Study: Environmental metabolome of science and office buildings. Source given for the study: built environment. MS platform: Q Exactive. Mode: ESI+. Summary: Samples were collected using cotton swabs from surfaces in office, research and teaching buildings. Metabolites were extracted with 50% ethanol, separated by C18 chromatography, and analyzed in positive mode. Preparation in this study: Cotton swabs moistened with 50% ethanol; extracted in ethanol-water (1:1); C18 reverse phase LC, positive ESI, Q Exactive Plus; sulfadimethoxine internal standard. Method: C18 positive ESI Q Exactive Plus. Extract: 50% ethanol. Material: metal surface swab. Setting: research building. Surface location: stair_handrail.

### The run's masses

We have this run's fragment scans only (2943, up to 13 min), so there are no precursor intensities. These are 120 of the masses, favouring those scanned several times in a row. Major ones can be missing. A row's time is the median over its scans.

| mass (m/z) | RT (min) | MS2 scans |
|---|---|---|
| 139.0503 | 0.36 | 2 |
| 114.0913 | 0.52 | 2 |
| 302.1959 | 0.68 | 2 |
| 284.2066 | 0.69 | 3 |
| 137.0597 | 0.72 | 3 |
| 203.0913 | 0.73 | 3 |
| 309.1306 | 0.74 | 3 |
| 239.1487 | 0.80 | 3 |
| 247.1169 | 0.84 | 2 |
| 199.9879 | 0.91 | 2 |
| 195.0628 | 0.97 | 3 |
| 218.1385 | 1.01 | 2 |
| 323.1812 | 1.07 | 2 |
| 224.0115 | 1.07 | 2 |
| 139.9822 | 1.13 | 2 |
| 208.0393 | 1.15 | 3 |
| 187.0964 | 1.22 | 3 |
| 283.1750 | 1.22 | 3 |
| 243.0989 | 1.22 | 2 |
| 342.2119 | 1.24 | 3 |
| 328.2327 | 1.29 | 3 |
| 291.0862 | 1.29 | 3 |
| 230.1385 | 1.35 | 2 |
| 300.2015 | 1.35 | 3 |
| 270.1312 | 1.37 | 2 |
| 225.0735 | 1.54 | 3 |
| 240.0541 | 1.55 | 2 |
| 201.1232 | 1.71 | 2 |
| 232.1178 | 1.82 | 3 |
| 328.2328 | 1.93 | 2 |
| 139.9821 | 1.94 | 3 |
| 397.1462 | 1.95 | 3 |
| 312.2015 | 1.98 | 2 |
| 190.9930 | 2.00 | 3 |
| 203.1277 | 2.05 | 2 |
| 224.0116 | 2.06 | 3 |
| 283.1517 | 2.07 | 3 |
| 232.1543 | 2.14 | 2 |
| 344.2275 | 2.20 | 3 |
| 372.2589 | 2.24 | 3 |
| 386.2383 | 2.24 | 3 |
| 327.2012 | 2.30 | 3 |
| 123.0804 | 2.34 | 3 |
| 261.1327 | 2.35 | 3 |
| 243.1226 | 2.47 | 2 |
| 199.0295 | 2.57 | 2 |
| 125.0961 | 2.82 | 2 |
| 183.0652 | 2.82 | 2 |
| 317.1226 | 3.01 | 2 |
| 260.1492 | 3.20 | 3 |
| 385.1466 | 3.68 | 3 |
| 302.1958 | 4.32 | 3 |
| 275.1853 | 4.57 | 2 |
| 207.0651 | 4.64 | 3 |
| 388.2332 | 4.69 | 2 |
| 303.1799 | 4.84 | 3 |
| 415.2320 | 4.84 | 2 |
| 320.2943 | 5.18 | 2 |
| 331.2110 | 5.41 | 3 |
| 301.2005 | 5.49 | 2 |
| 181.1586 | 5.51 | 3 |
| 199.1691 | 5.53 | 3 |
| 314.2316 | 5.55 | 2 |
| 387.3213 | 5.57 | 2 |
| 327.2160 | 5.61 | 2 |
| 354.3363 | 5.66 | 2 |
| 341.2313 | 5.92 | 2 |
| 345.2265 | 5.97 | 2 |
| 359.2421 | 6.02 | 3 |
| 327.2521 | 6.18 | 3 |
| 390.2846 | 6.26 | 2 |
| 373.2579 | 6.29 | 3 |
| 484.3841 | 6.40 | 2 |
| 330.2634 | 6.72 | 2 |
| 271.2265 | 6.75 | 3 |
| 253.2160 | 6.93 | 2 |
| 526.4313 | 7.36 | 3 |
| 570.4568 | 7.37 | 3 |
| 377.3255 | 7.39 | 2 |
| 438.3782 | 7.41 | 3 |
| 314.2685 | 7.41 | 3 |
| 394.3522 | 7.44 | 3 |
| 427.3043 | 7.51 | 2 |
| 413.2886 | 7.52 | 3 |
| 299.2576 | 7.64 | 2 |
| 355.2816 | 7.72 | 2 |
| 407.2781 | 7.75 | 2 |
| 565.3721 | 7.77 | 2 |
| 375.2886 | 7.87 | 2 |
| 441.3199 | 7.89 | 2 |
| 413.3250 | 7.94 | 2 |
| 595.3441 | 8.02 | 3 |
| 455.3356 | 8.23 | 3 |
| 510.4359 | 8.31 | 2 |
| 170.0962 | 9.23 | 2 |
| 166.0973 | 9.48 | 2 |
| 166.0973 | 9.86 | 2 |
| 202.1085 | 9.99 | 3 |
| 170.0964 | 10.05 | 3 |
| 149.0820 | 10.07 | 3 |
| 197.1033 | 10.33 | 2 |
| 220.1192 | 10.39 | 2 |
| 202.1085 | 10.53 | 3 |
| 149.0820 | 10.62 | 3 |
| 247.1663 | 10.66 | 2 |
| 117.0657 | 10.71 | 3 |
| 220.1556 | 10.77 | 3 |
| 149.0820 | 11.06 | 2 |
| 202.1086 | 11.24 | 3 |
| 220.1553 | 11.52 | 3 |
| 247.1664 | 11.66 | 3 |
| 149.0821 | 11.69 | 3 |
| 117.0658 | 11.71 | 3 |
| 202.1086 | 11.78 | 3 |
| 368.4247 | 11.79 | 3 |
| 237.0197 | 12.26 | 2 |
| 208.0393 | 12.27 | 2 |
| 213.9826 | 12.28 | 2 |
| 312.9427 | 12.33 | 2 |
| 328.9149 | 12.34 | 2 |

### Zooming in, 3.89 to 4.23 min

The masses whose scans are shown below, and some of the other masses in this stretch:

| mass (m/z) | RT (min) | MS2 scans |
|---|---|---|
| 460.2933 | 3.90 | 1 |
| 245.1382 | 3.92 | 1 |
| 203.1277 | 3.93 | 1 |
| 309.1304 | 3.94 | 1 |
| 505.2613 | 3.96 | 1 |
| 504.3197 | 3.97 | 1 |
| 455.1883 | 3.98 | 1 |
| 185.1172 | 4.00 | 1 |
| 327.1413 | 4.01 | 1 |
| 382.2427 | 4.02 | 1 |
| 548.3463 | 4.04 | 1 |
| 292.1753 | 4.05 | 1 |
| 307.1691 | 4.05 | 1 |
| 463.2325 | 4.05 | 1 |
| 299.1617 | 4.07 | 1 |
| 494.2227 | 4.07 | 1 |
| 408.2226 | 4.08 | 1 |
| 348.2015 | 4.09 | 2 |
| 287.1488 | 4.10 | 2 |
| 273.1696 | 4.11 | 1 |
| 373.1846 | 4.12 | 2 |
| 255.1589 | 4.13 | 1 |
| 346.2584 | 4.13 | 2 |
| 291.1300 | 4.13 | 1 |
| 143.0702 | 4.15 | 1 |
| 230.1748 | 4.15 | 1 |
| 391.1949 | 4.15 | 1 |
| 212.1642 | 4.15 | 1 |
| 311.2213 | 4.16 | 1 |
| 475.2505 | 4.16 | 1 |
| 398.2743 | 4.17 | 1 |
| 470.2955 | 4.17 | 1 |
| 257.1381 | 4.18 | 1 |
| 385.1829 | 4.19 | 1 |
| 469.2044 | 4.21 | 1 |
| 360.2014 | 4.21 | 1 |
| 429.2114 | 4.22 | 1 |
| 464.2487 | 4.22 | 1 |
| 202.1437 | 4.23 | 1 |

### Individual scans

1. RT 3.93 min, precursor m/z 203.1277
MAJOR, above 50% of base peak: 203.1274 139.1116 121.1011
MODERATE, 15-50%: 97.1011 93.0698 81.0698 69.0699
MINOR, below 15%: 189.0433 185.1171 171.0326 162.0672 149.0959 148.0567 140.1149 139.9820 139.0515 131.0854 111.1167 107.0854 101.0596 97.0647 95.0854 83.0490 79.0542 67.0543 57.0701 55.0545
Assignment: Neutral formula C10H18O4 ([M+H]+); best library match Sebacic acid, SMILES O=C(O)CCCCCCCCC(=O)O. Compound class: Lipids and lipid-like molecules / Fatty Acyls.
Annotated peaks:
- 55.0545 C4H7+
- 67.0543 C5H7+
- 69.0699 C5H9+
- 79.0542 C6H7+
- 81.0698 C6H9+
- 83.0490 C5H7O+
- 93.0698 C7H9+
- 95.0854 C7H11+
- 97.0647 C6H9O+
- 97.1011 C7H13+
- 107.0854 C8H11+
- 111.1167 C8H15+
- 121.1011 C9H13+
- 131.0854 C10H11+
- 139.1116 C9H15O+
- 149.0959 C10H13O+
- 203.1274 precursor

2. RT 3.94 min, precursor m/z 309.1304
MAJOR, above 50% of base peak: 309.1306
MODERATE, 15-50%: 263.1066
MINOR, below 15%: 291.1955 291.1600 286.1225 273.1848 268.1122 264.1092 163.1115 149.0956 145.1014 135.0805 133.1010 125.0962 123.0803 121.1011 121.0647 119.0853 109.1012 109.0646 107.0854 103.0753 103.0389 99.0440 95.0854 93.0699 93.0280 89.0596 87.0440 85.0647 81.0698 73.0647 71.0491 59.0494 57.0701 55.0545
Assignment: Tentative composition C14H22NaO6+. Confidence 0.63.
Annotated peaks:
- 55.0545 C4H7+
- 57.0701 C4H9+
- 59.0494 C3H7O+
- 71.0491 C4H7O+
- 73.0647 C4H9O+
- 81.0698 C6H9+
- 85.0647 C5H9O+
- 87.0440 C4H7O2+
- 89.0596 C4H9O2+
- 93.0699 C7H9+
- 95.0854 C7H11+
- 99.0440 C5H7O2+
- 103.0389 C4H7O3+
- 103.0753 C5H11O2+
- 107.0854 C8H11+
- 109.0646 C7H9O+
- 109.1012 C8H13+
- 119.0853 C9H11+
- 121.0647 C8H9O+
- 121.1011 C9H13+
- 123.0803 C8H11O+
- 125.0962 C8H13O+
- 133.1010 C10H13+
- 135.0805 C9H11O+
- 145.1014 C11H13+
- 149.0956 C10H13O+
- 163.1115 C11H15O+
- 309.1306 precursor

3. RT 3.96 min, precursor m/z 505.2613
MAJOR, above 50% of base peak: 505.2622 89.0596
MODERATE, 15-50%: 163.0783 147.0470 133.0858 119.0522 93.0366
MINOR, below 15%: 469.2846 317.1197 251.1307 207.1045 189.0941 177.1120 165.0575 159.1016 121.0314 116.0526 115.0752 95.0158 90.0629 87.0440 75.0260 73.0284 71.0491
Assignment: Ion formula C22H42NaO11+; adduct and structure open. Another ion of the same compound would help confirm this.

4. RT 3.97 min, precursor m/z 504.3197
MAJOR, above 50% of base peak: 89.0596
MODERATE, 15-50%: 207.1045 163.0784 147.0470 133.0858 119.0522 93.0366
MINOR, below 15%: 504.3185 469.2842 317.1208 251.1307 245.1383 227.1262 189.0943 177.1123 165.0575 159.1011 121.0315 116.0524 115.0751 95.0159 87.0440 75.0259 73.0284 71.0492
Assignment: By mass alone: 133.0858 C6H13O3+, 115.0751 C6H11O2+, 89.0596 C4H9O2+, 87.0440 C4H7O2+, 73.0284 C3H5O2+. No confident formula. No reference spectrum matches.

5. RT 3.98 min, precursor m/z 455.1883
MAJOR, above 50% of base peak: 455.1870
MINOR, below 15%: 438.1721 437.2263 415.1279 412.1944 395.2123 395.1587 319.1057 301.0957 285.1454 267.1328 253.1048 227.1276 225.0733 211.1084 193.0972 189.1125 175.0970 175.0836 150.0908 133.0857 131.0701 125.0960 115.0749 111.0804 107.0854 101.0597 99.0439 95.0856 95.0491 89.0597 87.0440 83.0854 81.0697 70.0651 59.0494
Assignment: By mass alone: 133.0857 C6H13O3+, 131.0701 C6H11O3+, 125.0960 C8H13O+, 111.0804 C7H11O+, 107.0854 C8H11+, 101.0597 C5H9O2+, 99.0439 C5H7O2+, 95.0856 C7H11+, 95.0491 C6H7O+, 89.0597 C4H9O2+, 87.0440 C4H7O2+, 83.0854 C6H11+, 81.0697 C6H9+, 70.0651 C4H8N+, 59.0494 C3H7O+. No confident formula. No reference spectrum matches.

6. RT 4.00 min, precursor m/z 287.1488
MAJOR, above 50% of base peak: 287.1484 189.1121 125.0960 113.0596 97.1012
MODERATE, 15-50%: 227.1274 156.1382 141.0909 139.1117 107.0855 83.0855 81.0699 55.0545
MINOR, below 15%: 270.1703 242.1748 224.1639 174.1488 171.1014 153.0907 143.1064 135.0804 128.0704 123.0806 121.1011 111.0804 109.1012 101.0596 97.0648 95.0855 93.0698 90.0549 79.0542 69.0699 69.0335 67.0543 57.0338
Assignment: Ion C14H23O6+, likely [M+H]+ of C14H22O6; structure open. Confidence 0.74.
Annotated peaks:
- 55.0545 C4H7+
- 57.0338 C3H5O+
- 67.0543 C5H7+
- 69.0335 C4H5O+
- 69.0699 C5H9+
- 79.0542 C6H7+
- 81.0699 C6H9+
- 83.0855 C6H11+
- 93.0698 C7H9+
- 95.0855 C7H11+
- 97.0648 C6H9O+
- 97.1012 C7H13+
- 101.0596 C5H9O2+
- 107.0855 C8H11+
- 109.1012 C8H13+
- 111.0804 C7H11O+
- 113.0596 C6H9O2+
- 121.1011 C9H13+
- 123.0806 C8H11O+
- 125.0960 C8H13O+
- 135.0804 C9H11O+
- 139.1117 C9H15O+
- 141.0909 C8H13O2+
- 143.1064 C8H15O2+
- 153.0907 C9H13O2+
- 171.1014 C9H15O3+
- 189.1121 C9H17O4+
- 227.1274 C12H19O4+
- 287.1484 precursor

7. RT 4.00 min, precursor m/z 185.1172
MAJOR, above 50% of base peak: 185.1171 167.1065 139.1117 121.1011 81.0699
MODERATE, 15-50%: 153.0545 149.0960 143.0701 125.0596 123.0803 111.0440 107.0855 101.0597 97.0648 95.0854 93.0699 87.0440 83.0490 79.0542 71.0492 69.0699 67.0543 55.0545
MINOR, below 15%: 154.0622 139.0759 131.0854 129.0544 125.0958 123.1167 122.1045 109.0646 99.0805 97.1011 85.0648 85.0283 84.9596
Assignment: Elutes with scan 1, and together they fit one molecule, C10H18O4, as [M+H]+ there and [M+H-H2O]+ here. The ion is then C10H17O3+.
Annotated peaks:
- 55.0545 C4H7+
- 67.0543 C5H7+
- 69.0699 C5H9+
- 71.0492 C4H7O+
- 79.0542 C6H7+
- 81.0699 C6H9+
- 83.0490 C5H7O+
- 85.0283 C4H5O2+
- 85.0648 C5H9O+
- 87.0440 C4H7O2+
- 93.0699 C7H9+
- 95.0854 C7H11+
- 97.0648 C6H9O+
- 97.1011 C7H13+
- 99.0805 C6H11O+
- 101.0597 C5H9O2+
- 107.0855 C8H11+
- 109.0646 C7H9O+
- 111.0440 C6H7O2+
- 121.1011 C9H13+
- 123.0803 C8H11O+
- 123.1167 C9H15+
- 125.0596 C7H9O2+
- 125.0958 C8H13O+
- 129.0544 C6H9O3+
- 131.0854 C10H11+
- 139.0759 C8H11O2+
- 139.1117 C9H15O+
- 143.0701 C7H11O3+
- 149.0960 C10H13O+
- 167.1065 C10H15O2+
- 185.1171 precursor

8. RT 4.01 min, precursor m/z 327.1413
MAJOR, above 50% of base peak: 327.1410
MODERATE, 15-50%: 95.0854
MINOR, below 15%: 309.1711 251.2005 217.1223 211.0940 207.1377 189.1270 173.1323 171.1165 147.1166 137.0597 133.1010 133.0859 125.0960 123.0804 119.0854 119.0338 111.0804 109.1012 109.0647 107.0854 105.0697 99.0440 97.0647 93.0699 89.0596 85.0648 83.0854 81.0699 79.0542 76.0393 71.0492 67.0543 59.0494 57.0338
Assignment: Tentative composition C14H24NaO7+. The call may need more than this one scan. Confidence 0.63.
Annotated peaks:
- 57.0338 C3H5O+
- 59.0494 C3H7O+
- 67.0543 C5H7+
- 71.0492 C4H7O+
- 79.0542 C6H7+
- 81.0699 C6H9+
- 83.0854 C6H11+
- 85.0648 C5H9O+
- 89.0596 C4H9O2+
- 93.0699 C7H9+
- 95.0854 C7H11+
- 97.0647 C6H9O+
- 99.0440 C5H7O2+
- 105.0697 C8H9+
- 107.0854 C8H11+
- 109.0647 C7H9O+
- 109.1012 C8H13+
- 111.0804 C7H11O+
- 119.0338 C4H7O4+
- 119.0854 C9H11+
- 123.0804 C8H11O+
- 125.0960 C8H13O+
- 133.0859 C6H13O3+
- 133.1010 C10H13+
- 137.0597 C8H9O2+
- 147.1166 C11H15+
- 171.1165 C13H15+
- 173.1323 C13H17+
- 189.1270 C13H17O+
- 207.1377 C13H19O2+
- 211.0940 C9H16NaO4+
- 327.1410 precursor

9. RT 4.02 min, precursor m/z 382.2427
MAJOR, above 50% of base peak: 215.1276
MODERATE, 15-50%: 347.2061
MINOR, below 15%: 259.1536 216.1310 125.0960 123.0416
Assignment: Ion C17H36NO8+, likely [M+NH4]+ of C17H32O8; structure open. Some main peaks are unassigned, so the spectrum may be mixed.

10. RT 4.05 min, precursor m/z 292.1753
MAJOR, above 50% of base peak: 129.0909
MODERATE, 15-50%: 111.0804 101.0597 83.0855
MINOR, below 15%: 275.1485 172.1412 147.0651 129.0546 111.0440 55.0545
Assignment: Ion formula C13H26NO6+; adduct and structure open. Confidence 0.99.
Annotated peaks:
- 55.0545 C4H7+
- 83.0855 C6H11+
- 101.0597 C5H9O2+
- 111.0440 C6H7O2+
- 111.0804 C7H11O+
- 129.0546 C6H9O3+
- 129.0909 C7H13O2+
- 147.0651 C6H11O4+
- 275.1485 C13H23O6+

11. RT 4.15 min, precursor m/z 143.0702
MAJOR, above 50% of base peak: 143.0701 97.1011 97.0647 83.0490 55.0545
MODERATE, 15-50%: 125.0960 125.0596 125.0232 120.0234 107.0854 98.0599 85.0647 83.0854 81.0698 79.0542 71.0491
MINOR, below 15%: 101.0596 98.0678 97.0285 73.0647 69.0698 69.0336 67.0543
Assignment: Ion formula C7H11O3+; adduct and structure open. Confidence 0.99.
Annotated peaks:
- 55.0545 C4H7+
- 67.0543 C5H7+
- 69.0336 C4H5O+
- 69.0698 C5H9+
- 71.0491 C4H7O+
- 73.0647 C4H9O+
- 79.0542 C6H7+
- 81.0698 C6H9+
- 83.0490 C5H7O+
- 85.0647 C5H9O+
- 97.0285 C5H5O2+
- 97.0647 C6H9O+
- 101.0596 C5H9O2+
- 125.0596 C7H9O2+
- 143.0701 precursor

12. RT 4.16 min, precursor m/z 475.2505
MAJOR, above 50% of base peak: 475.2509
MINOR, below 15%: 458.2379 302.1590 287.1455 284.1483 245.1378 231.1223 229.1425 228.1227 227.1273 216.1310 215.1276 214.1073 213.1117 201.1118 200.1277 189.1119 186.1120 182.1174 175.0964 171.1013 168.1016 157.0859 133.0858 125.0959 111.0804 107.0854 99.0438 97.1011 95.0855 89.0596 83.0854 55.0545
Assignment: Ion C21H40NaO10+, likely [M+Na]+ of C21H40O10; structure open. Another ion of the same compound would help confirm this. Confidence 0.91.
Annotated peaks:
- 55.0545 C4H7+
- 83.0854 C6H11+
- 89.0596 C4H9O2+
- 95.0855 C7H11+
- 97.1011 C7H13+
- 99.0438 C5H7O2+
- 107.0854 C8H11+
- 111.0804 C7H11O+
- 125.0959 C8H13O+
- 133.0858 C6H13O3+
- 157.0859 C8H13O3+
- 171.1013 C9H15O3+
- 175.0964 C8H15O4+
- 189.1119 C9H17O4+
- 201.1118 C10H17O4+
- 213.1117 C11H17O4+
- 215.1276 C11H19O4+
- 227.1273 C12H19O4+
- 229.1425 C12H21O4+
- 231.1223 C11H19O5+
- 245.1378 C12H21O5+
- 287.1455 C12H24NaO6+
- 475.2509 precursor

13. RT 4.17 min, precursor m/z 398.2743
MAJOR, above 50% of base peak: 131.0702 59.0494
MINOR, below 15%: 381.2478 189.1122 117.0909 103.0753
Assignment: Ion C18H40NO8+, likely [M+NH4]+ of C18H36O8; structure open. Confidence 0.98. Class: Organooxygen compounds.
Structure candidates for C18H36O8 [M+NH4]+, most likely first:
- 0.20 CC(O)COC(C)COC(C)COC(C)COC(C)COC(C)C(=O)O (in silico)
- 0.03 CC(O)COC(C)COC(C)COC(C)C(=O)OC(C)COC(C)CO
- 0.77 something else
Annotated peaks:
- 59.0494 C3H7O+
- 103.0753 C5H11O2+
- 117.0909 C6H13O2+
- 131.0702 C6H11O3+
- 189.1122 C9H17O4+
- 381.2478 C18H37O8+

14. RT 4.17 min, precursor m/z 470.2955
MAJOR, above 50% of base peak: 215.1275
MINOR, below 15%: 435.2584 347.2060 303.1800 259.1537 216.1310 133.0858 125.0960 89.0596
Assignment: Appears at about the same time as scan 12, and the two masses fit one molecule, C21H40O10, as [M+Na]+ there and [M+NH4]+ here. The ion is then C21H44NO10+.
Structure candidates for C21H40O10 [M+NH4]+, most likely first:
- 0.21 O=C(O)CCCCCCCC(=O)OCCOCCOCCOCCOCCOCCO (in silico)
- 0.79 something else
Annotated peaks:
- 89.0596 C4H9O2+
- 125.0960 C8H13O+
- 133.0858 C6H13O3+
- 215.1275 C11H19O4+
- 435.2584 C21H39O9+

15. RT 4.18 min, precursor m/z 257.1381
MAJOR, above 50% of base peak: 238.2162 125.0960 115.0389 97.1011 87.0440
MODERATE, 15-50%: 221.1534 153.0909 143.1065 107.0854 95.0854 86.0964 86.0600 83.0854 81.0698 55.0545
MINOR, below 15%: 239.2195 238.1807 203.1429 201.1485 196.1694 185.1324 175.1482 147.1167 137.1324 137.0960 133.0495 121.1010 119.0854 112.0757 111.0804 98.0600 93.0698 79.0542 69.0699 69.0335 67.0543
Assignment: Neutral losses: C5H8O4 to 125.0960, C6H10O5 to 95.0854. By mass alone: 147.1167 C11H15+, 143.1065 C8H15O2+, 137.1324 C10H17+, 137.0960 C9H13O+, 133.0495 C5H9O4+, 125.0960 C8H13O+, 121.1010 C9H13+, 119.0854 C9H11+, 115.0389 C5H7O3+, 112.0757 C6H10NO+, 111.0804 C7H11O+, 107.0854 C8H11+, 98.0600 C5H8NO+, 97.1011 C7H13+, 95.0854 C7H11+, 93.0698 C7H9+, 87.0440 C4H7O2+, 86.0964 C5H12N+, 86.0600 C4H8NO+, 83.0854 C6H11+, 81.0698 C6H9+, 79.0542 C6H7+, 69.0699 C5H9+, 69.0335 C4H5O+, 67.0543 C5H7+, 55.0545 C4H7+. No confident formula. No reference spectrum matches.

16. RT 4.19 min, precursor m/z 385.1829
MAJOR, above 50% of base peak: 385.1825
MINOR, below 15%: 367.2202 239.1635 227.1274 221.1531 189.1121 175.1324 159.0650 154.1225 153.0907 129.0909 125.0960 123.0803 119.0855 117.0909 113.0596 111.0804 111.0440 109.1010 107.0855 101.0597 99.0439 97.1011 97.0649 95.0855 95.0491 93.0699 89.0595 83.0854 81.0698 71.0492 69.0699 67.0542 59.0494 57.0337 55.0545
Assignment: By mass alone: 159.0650 C7H11O4+, 154.1225 C9H16NO+, 129.0909 C7H13O2+, 125.0960 C8H13O+, 123.0803 C8H11O+, 119.0855 C9H11+, 117.0909 C6H13O2+, 113.0596 C6H9O2+, 111.0804 C7H11O+, 111.0440 C6H7O2+, 109.1010 C8H13+, 107.0855 C8H11+, 101.0597 C5H9O2+, 99.0439 C5H7O2+, 97.1011 C7H13+, 97.0649 C6H9O+, 95.0855 C7H11+, 95.0491 C6H7O+, 93.0699 C7H9+, 89.0595 C4H9O2+, 83.0854 C6H11+, 81.0698 C6H9+, 71.0492 C4H7O+, 69.0699 C5H9+, 67.0542 C5H7+, 59.0494 C3H7O+, 57.0337 C3H5O+, 55.0545 C4H7+. No confident formula. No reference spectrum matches.

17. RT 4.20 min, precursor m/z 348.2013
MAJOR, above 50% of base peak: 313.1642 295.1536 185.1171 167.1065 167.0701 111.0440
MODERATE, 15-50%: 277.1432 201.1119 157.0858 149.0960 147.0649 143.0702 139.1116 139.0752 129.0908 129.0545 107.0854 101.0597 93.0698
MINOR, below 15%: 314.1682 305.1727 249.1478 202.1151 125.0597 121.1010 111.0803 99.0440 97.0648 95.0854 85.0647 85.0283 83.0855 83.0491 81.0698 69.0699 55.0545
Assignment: Ion C16H30NO7+, likely [M+NH4]+ of C16H26O7; structure open. Confidence 0.99.
Annotated peaks:
- 55.0545 C4H7+
- 69.0699 C5H9+
- 81.0698 C6H9+
- 83.0491 C5H7O+
- 83.0855 C6H11+
- 85.0283 C4H5O2+
- 85.0647 C5H9O+
- 93.0698 C7H9+
- 95.0854 C7H11+
- 97.0648 C6H9O+
- 99.0440 C5H7O2+
- 101.0597 C5H9O2+
- 107.0854 C8H11+
- 111.0440 C6H7O2+
- 111.0803 C7H11O+
- 121.1010 C9H13+
- 125.0597 C7H9O2+
- 129.0545 C6H9O3+
- 129.0908 C7H13O2+
- 139.0752 C8H11O2+
- 139.1116 C9H15O+
- 143.0702 C7H11O3+
- 147.0649 C6H11O4+
- 149.0960 C10H13O+
- 157.0858 C8H13O3+
- 167.0701 C9H11O3+
- 167.1065 C10H15O2+
- 185.1171 C10H17O3+
- 201.1119 C10H17O4+
- 249.1478 C15H21O3+
- 277.1432 C16H21O4+
- 295.1536 C16H23O5+
- 313.1642 C16H25O6+

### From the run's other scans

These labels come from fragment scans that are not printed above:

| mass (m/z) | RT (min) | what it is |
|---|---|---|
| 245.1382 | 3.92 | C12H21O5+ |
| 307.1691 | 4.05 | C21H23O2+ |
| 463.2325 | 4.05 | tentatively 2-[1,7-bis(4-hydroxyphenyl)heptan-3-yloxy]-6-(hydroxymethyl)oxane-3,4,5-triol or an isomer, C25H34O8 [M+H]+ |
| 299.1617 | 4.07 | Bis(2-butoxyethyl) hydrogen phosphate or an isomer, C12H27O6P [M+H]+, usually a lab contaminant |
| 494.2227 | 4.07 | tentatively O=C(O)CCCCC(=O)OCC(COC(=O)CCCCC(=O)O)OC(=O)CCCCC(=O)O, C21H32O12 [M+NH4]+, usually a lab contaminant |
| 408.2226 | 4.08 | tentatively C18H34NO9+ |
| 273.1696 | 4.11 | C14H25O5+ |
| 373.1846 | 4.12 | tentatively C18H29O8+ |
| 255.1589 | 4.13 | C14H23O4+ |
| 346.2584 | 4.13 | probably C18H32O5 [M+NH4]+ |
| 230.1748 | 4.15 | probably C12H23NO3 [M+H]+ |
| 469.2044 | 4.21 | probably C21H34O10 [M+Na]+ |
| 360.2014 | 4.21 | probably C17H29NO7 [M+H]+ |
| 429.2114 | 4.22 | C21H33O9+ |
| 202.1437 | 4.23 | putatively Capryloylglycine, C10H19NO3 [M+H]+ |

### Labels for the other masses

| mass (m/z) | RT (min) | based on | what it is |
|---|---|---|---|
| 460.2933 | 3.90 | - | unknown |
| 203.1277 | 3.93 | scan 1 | putatively Sebacic acid, C10H18O4 [M+H]+ |
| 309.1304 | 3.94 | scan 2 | tentatively C14H22NaO6+ |
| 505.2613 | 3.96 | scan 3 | probably C22H42NaO11+ |
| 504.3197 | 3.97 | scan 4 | unknown |
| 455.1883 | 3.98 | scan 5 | unknown |
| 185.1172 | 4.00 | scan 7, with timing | probably [M+H-H2O]+ of the molecule that gives 203.1277 (putatively Sebacic acid) |
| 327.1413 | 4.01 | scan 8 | tentatively C14H24NaO7+ |
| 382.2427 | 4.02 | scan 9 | probably C17H32O8 [M+NH4]+ (the spectrum may be mixed) |
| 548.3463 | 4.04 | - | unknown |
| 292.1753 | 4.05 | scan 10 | C13H26NO6+ |
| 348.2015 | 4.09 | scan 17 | probably C16H26O7 [M+NH4]+ |
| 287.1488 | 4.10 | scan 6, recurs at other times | probably C14H22O6 [M+H]+ (perhaps background, or a peak's tail) |
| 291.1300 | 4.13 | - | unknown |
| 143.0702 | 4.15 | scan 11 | C7H11O3+ |
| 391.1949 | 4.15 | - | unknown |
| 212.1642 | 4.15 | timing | probably [M+H-H2O]+ of the molecule that gives 230.1748 (C12H23NO3) |
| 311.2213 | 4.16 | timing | probably [M+H-H2O]+ of the molecule that gives 346.2584 (C18H32O5) |
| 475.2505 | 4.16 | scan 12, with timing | probably [M+Na]+ of the molecule that gives 470.2955 (C21H40O10) |
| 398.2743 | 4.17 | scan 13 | probably C18H36O8 [M+NH4]+ |
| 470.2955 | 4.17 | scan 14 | probably C21H40O10 [M+NH4]+ |
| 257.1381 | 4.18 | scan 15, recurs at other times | unknown (perhaps background, or a peak's tail) |
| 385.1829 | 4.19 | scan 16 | unknown |
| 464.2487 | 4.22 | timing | probably [M+NH4]+ of the molecule that gives 469.2044 (C21H34O10) |

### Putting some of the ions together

- At 3.93 min, 2 masses probably come from one molecule, putatively Sebacic acid (C10H18O4): 203.1277 [M+H]+ and 185.1172 [M+H-H2O]+.
- At 4.13 min, 2 masses probably come from one molecule, C18H32O5: 346.2584 [M+NH4]+ and 311.2213 [M+H-H2O]+.
- At 4.15 min, 2 masses probably come from one molecule, C12H23NO3: 230.1748 [M+H]+ and 212.1642 [M+H-H2O]+.
- At 4.17 min, 2 masses probably come from one molecule, C21H40O10: 470.2955 [M+NH4]+ and 475.2505 [M+Na]+.
- At 4.21 min, 2 masses probably come from one molecule, C21H34O10: 469.2044 [M+Na]+ and 464.2487 [M+NH4]+.